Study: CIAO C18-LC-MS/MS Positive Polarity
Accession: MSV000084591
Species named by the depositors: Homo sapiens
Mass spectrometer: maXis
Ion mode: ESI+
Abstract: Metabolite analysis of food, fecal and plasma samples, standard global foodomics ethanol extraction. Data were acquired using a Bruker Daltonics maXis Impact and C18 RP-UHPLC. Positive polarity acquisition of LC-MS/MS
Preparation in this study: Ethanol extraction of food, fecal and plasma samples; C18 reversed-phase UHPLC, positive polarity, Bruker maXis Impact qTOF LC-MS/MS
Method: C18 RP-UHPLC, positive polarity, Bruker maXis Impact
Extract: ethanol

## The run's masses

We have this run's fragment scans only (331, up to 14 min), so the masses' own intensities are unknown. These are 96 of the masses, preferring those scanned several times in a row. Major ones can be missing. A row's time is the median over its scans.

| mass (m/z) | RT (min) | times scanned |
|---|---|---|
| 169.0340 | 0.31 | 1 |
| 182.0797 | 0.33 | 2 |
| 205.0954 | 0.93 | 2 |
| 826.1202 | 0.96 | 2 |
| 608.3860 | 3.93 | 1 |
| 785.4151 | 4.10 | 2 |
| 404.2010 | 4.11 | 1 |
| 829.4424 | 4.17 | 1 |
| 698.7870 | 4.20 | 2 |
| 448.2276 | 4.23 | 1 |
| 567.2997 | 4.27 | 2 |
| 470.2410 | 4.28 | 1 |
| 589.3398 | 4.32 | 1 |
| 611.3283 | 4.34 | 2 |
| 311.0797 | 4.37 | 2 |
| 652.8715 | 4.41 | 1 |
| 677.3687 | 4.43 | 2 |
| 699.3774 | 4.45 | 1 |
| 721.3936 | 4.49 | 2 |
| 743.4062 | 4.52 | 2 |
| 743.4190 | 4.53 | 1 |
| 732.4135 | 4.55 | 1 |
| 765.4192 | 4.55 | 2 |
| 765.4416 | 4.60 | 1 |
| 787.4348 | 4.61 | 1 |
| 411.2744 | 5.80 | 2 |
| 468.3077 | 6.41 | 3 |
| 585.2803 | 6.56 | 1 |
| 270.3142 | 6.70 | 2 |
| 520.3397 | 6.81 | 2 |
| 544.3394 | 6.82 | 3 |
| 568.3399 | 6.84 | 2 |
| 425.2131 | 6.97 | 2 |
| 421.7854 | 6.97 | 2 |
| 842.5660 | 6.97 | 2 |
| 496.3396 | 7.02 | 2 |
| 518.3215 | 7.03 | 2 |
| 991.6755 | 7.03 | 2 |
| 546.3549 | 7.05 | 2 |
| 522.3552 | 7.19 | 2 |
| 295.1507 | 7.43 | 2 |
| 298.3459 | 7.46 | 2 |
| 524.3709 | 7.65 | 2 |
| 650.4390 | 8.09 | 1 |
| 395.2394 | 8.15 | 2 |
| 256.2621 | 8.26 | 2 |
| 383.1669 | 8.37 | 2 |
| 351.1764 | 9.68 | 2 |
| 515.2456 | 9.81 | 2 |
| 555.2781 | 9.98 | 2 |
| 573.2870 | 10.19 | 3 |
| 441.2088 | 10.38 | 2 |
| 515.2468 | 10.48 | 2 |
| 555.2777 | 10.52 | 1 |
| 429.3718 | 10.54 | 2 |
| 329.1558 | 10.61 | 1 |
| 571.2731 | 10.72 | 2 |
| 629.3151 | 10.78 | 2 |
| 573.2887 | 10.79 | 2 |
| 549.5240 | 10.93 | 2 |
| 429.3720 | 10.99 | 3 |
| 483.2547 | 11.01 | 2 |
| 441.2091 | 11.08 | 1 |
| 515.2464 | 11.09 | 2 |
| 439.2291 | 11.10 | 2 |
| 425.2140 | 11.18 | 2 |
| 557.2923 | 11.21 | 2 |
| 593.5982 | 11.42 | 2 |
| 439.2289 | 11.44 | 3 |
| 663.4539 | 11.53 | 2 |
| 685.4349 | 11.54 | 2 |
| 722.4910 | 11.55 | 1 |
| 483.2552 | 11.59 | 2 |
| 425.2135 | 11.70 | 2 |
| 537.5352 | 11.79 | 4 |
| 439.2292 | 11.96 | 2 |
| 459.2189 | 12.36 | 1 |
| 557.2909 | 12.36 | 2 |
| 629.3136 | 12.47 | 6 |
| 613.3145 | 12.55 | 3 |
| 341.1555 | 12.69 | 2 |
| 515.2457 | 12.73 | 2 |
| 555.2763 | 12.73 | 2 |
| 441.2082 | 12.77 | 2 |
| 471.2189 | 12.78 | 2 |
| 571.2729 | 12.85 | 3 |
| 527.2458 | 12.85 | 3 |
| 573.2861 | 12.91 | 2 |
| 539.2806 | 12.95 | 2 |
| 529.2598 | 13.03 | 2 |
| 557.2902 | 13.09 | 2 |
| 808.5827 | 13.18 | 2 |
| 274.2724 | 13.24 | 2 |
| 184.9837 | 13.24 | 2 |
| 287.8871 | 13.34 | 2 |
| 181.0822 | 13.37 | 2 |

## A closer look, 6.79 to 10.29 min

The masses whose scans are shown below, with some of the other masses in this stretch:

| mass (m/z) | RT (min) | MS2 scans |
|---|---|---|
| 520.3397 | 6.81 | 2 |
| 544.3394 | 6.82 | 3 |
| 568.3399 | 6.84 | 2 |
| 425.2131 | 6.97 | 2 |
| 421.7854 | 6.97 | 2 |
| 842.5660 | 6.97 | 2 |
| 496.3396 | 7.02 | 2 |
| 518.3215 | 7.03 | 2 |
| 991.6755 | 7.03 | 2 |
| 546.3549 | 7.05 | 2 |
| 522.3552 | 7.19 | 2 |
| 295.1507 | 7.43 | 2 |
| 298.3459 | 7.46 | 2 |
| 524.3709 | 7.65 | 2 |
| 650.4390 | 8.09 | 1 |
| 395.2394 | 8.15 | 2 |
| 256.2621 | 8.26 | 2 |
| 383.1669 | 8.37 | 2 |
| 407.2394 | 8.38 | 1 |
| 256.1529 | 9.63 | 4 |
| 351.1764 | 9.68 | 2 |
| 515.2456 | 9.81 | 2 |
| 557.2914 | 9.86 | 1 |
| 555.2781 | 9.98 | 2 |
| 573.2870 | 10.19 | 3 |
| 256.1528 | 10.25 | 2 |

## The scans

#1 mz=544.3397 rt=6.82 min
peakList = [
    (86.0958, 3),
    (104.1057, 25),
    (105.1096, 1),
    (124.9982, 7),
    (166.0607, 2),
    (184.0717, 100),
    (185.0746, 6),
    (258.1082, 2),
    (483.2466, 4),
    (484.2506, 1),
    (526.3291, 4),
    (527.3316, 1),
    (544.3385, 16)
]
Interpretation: [M+H]+ of LPC 20:4, C28H50NO7P (rule-based lipid annotation).
Peaks: m/z 104.1057 C5H14NO+; m/z 124.9982 C2H6O4P+; m/z 184.0717 C5H15NO4P+; m/z 544.3385 precursor

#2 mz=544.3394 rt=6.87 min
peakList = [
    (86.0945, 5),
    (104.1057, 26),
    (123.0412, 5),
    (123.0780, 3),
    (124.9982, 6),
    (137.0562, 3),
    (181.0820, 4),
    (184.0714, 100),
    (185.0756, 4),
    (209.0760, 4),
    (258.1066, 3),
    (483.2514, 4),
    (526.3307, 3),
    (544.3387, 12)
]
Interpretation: Fragments are those of a lysophosphatidylcholine. Mass fits LPC 20:4, C28H50NO7P, as [M+H]+.
Peaks: m/z 86.0945 C5H12N+; m/z 104.1057 C5H14NO+; m/z 124.9982 C2H6O4P+; m/z 184.0714 C5H15NO4P+; m/z 544.3387 precursor

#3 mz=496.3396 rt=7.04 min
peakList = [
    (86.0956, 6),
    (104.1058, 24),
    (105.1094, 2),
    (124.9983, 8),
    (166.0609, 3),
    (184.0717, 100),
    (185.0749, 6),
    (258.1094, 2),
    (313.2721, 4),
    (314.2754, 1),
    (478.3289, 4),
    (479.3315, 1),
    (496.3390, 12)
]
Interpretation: lysophosphatidylcholine; LPC 16:0; C24H50NO7P; [M+H]+.
Peaks: m/z 86.0956 C5H12N+; m/z 104.1058 C5H14NO+; m/z 124.9983 C2H6O4P+; m/z 184.0717 C5H15NO4P+; m/z 313.2721 C19H37O3+; m/z 496.3390 precursor

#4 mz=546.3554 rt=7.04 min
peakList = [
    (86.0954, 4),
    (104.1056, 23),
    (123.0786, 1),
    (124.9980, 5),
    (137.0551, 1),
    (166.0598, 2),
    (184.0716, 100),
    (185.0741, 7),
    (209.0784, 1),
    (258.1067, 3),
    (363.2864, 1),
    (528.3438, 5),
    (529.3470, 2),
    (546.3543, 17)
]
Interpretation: [M+H]+ of LPC 20:3, C28H52NO7P (rule-based lipid annotation).
Peaks: m/z 104.1056 C5H14NO+; m/z 124.9980 C2H6O4P+; m/z 184.0716 C5H15NO4P+; m/z 528.3438 C28H51NO6P+ loss of H2O; m/z 546.3543 precursor

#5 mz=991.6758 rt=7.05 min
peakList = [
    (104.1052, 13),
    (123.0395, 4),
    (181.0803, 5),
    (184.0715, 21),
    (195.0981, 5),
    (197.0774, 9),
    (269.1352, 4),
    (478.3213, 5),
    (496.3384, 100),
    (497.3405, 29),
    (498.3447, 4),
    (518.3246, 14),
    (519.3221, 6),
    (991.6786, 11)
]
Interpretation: Comes out with scan 3, and the two masses fit one molecule, C24H50NO7P, as [M+H]+ there and [2M+H]+ here. The ion is then C48H101N2O14P2+.
Peaks: m/z 104.1052 C5H14NO+; m/z 184.0715 C5H15NO4P+

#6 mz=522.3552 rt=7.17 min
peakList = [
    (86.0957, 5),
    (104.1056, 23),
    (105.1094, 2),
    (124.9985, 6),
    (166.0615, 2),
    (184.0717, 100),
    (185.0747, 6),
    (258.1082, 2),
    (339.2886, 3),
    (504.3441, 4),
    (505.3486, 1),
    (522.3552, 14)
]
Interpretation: LPC 18:1, C26H52NO7P, [M+H]+; lysophosphatidylcholine by its class-specific fragments.
Peaks: m/z 86.0957 C5H12N+; m/z 104.1056 C5H14NO+; m/z 124.9985 C2H6O4P+; m/z 184.0717 C5H15NO4P+; m/z 504.3441 C26H51NO6P+ loss of H2O; m/z 522.3552 precursor

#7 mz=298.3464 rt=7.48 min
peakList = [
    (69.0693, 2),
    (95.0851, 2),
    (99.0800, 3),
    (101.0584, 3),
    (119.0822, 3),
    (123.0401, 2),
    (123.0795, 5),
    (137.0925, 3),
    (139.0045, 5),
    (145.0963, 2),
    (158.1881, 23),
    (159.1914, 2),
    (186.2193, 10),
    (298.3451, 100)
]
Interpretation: Ion formula C20H44N+; adduct and structure open. (p = 0.96).
Peaks: m/z 69.0693 C5H9+; m/z 158.1881 C10H24N+; m/z 186.2193 C12H28N+; m/z 298.3451 precursor

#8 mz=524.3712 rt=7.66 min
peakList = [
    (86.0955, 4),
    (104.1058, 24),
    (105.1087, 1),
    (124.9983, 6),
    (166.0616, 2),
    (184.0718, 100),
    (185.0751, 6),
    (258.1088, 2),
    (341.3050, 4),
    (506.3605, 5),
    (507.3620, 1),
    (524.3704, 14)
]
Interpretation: lysophosphatidylcholine; LPC 18:0; C26H54NO7P; [M+H]+.
Peaks: m/z 86.0955 C5H12N+; m/z 104.1058 C5H14NO+; m/z 124.9983 C2H6O4P+; m/z 184.0718 C5H15NO4P+; m/z 524.3704 precursor

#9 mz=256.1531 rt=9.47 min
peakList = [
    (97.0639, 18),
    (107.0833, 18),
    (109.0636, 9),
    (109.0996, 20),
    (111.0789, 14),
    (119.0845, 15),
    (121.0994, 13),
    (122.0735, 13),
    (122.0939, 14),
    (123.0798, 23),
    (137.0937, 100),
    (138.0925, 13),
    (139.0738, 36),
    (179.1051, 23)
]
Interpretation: Ion formula C13H22NO4+; adduct and structure open. (p = 0.97).
Peaks: m/z 97.0639 C6H9O+; m/z 107.0833 C8H11+; m/z 109.0636 C7H9O+; m/z 109.0996 C8H13+; m/z 111.0789 C7H11O+; m/z 119.0845 C9H11+; m/z 121.0994 C9H13+; m/z 122.0939 C8H12N+; m/z 137.0937 C9H13O+; m/z 139.0738 C8H11O2+; m/z 179.1051 C11H15O2+ loss of C2H7NO2

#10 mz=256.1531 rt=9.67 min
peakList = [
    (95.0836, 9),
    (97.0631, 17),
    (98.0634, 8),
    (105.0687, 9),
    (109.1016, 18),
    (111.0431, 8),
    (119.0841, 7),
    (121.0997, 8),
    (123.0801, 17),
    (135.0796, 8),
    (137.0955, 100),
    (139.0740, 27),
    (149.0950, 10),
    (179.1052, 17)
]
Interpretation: Ion formula C13H22NO4+; adduct and structure open. (p = 0.97).
Peaks: m/z 95.0836 C7H11+; m/z 97.0631 C6H9O+; m/z 105.0687 C8H9+; m/z 111.0431 C6H7O2+; m/z 119.0841 C9H11+; m/z 121.0997 C9H13+; m/z 135.0796 C9H11O+; m/z 137.0955 C9H13O+; m/z 139.0740 C8H11O2+; m/z 149.0950 C10H13O+; m/z 179.1052 C11H15O2+ loss of C2H7NO2

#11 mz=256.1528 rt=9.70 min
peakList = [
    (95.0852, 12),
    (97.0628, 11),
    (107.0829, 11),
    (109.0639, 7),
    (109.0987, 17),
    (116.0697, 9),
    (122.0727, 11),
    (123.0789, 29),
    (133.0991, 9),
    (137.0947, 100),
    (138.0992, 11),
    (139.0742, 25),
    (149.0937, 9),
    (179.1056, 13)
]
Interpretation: Ion formula C13H22NO4+; adduct and structure open. (p = 0.97).
Peaks: m/z 95.0852 C7H11+; m/z 97.0628 C6H9O+; m/z 107.0829 C8H11+; m/z 109.0639 C7H9O+; m/z 109.0987 C8H13+; m/z 116.0697 C5H10NO2+; m/z 133.0991 C10H13+; m/z 137.0947 C9H13O+; m/z 139.0742 C8H11O2+; m/z 149.0937 C10H13O+; m/z 179.1056 C11H15O2+ loss of C2H7NO2

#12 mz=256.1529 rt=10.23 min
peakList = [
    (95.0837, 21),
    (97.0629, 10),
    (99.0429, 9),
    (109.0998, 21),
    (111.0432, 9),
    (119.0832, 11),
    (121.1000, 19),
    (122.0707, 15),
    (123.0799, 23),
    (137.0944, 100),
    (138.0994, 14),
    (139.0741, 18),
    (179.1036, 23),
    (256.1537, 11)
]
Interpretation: Ion formula C13H22NO4+; adduct and structure open. (p = 0.97).
Peaks: m/z 95.0837 C7H11+; m/z 97.0629 C6H9O+; m/z 99.0429 C5H7O2+; m/z 109.0998 C8H13+; m/z 111.0432 C6H7O2+; m/z 119.0832 C9H11+; m/z 121.1000 C9H13+; m/z 137.0944 C9H13O+; m/z 139.0741 C8H11O2+; m/z 179.1036 C11H15O2+ loss of C2H7NO2; m/z 256.1537 precursor

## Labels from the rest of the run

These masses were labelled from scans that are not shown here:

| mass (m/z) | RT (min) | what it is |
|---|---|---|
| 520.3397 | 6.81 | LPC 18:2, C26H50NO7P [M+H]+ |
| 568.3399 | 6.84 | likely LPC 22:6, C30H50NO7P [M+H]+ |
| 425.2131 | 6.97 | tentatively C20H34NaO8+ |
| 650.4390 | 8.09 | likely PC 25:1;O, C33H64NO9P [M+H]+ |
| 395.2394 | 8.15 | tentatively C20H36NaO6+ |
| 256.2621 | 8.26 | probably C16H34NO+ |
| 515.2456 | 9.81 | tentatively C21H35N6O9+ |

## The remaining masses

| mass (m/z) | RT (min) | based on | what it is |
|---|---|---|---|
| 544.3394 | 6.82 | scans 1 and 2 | LPC 20:4, C28H50NO7P [M+H]+ |
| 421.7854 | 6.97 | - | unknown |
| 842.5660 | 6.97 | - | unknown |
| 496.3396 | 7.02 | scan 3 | LPC 16:0, C24H50NO7P [M+H]+ |
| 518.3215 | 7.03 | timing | probably [M+Na]+ of the molecule that gives 496.3396 (LPC 16:0) |
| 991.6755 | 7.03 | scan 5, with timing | probably [2M+H]+ of the molecule that gives 496.3396 (LPC 16:0) |
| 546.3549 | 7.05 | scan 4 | LPC 20:3, C28H52NO7P [M+H]+ |
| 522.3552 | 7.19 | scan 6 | LPC 18:1, C26H52NO7P [M+H]+ |
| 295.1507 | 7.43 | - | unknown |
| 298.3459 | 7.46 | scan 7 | C20H44N+ |
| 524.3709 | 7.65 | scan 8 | LPC 18:0, C26H54NO7P [M+H]+ |
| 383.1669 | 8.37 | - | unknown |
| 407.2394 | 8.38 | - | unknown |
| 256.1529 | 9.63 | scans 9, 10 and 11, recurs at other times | C13H22NO4+ (perhaps background, or a peak's tail) |
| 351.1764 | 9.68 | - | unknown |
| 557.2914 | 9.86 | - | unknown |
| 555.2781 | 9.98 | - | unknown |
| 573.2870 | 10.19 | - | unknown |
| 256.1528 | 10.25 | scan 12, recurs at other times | C13H22NO4+ (perhaps background, or a peak's tail) |

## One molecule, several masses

- At 7.02 min, 3 masses probably come from one molecule, LPC 16:0 (C24H50NO7P): 496.3396 [M+H]+, 518.3215 [M+Na]+ and 991.6755 [2M+H]+.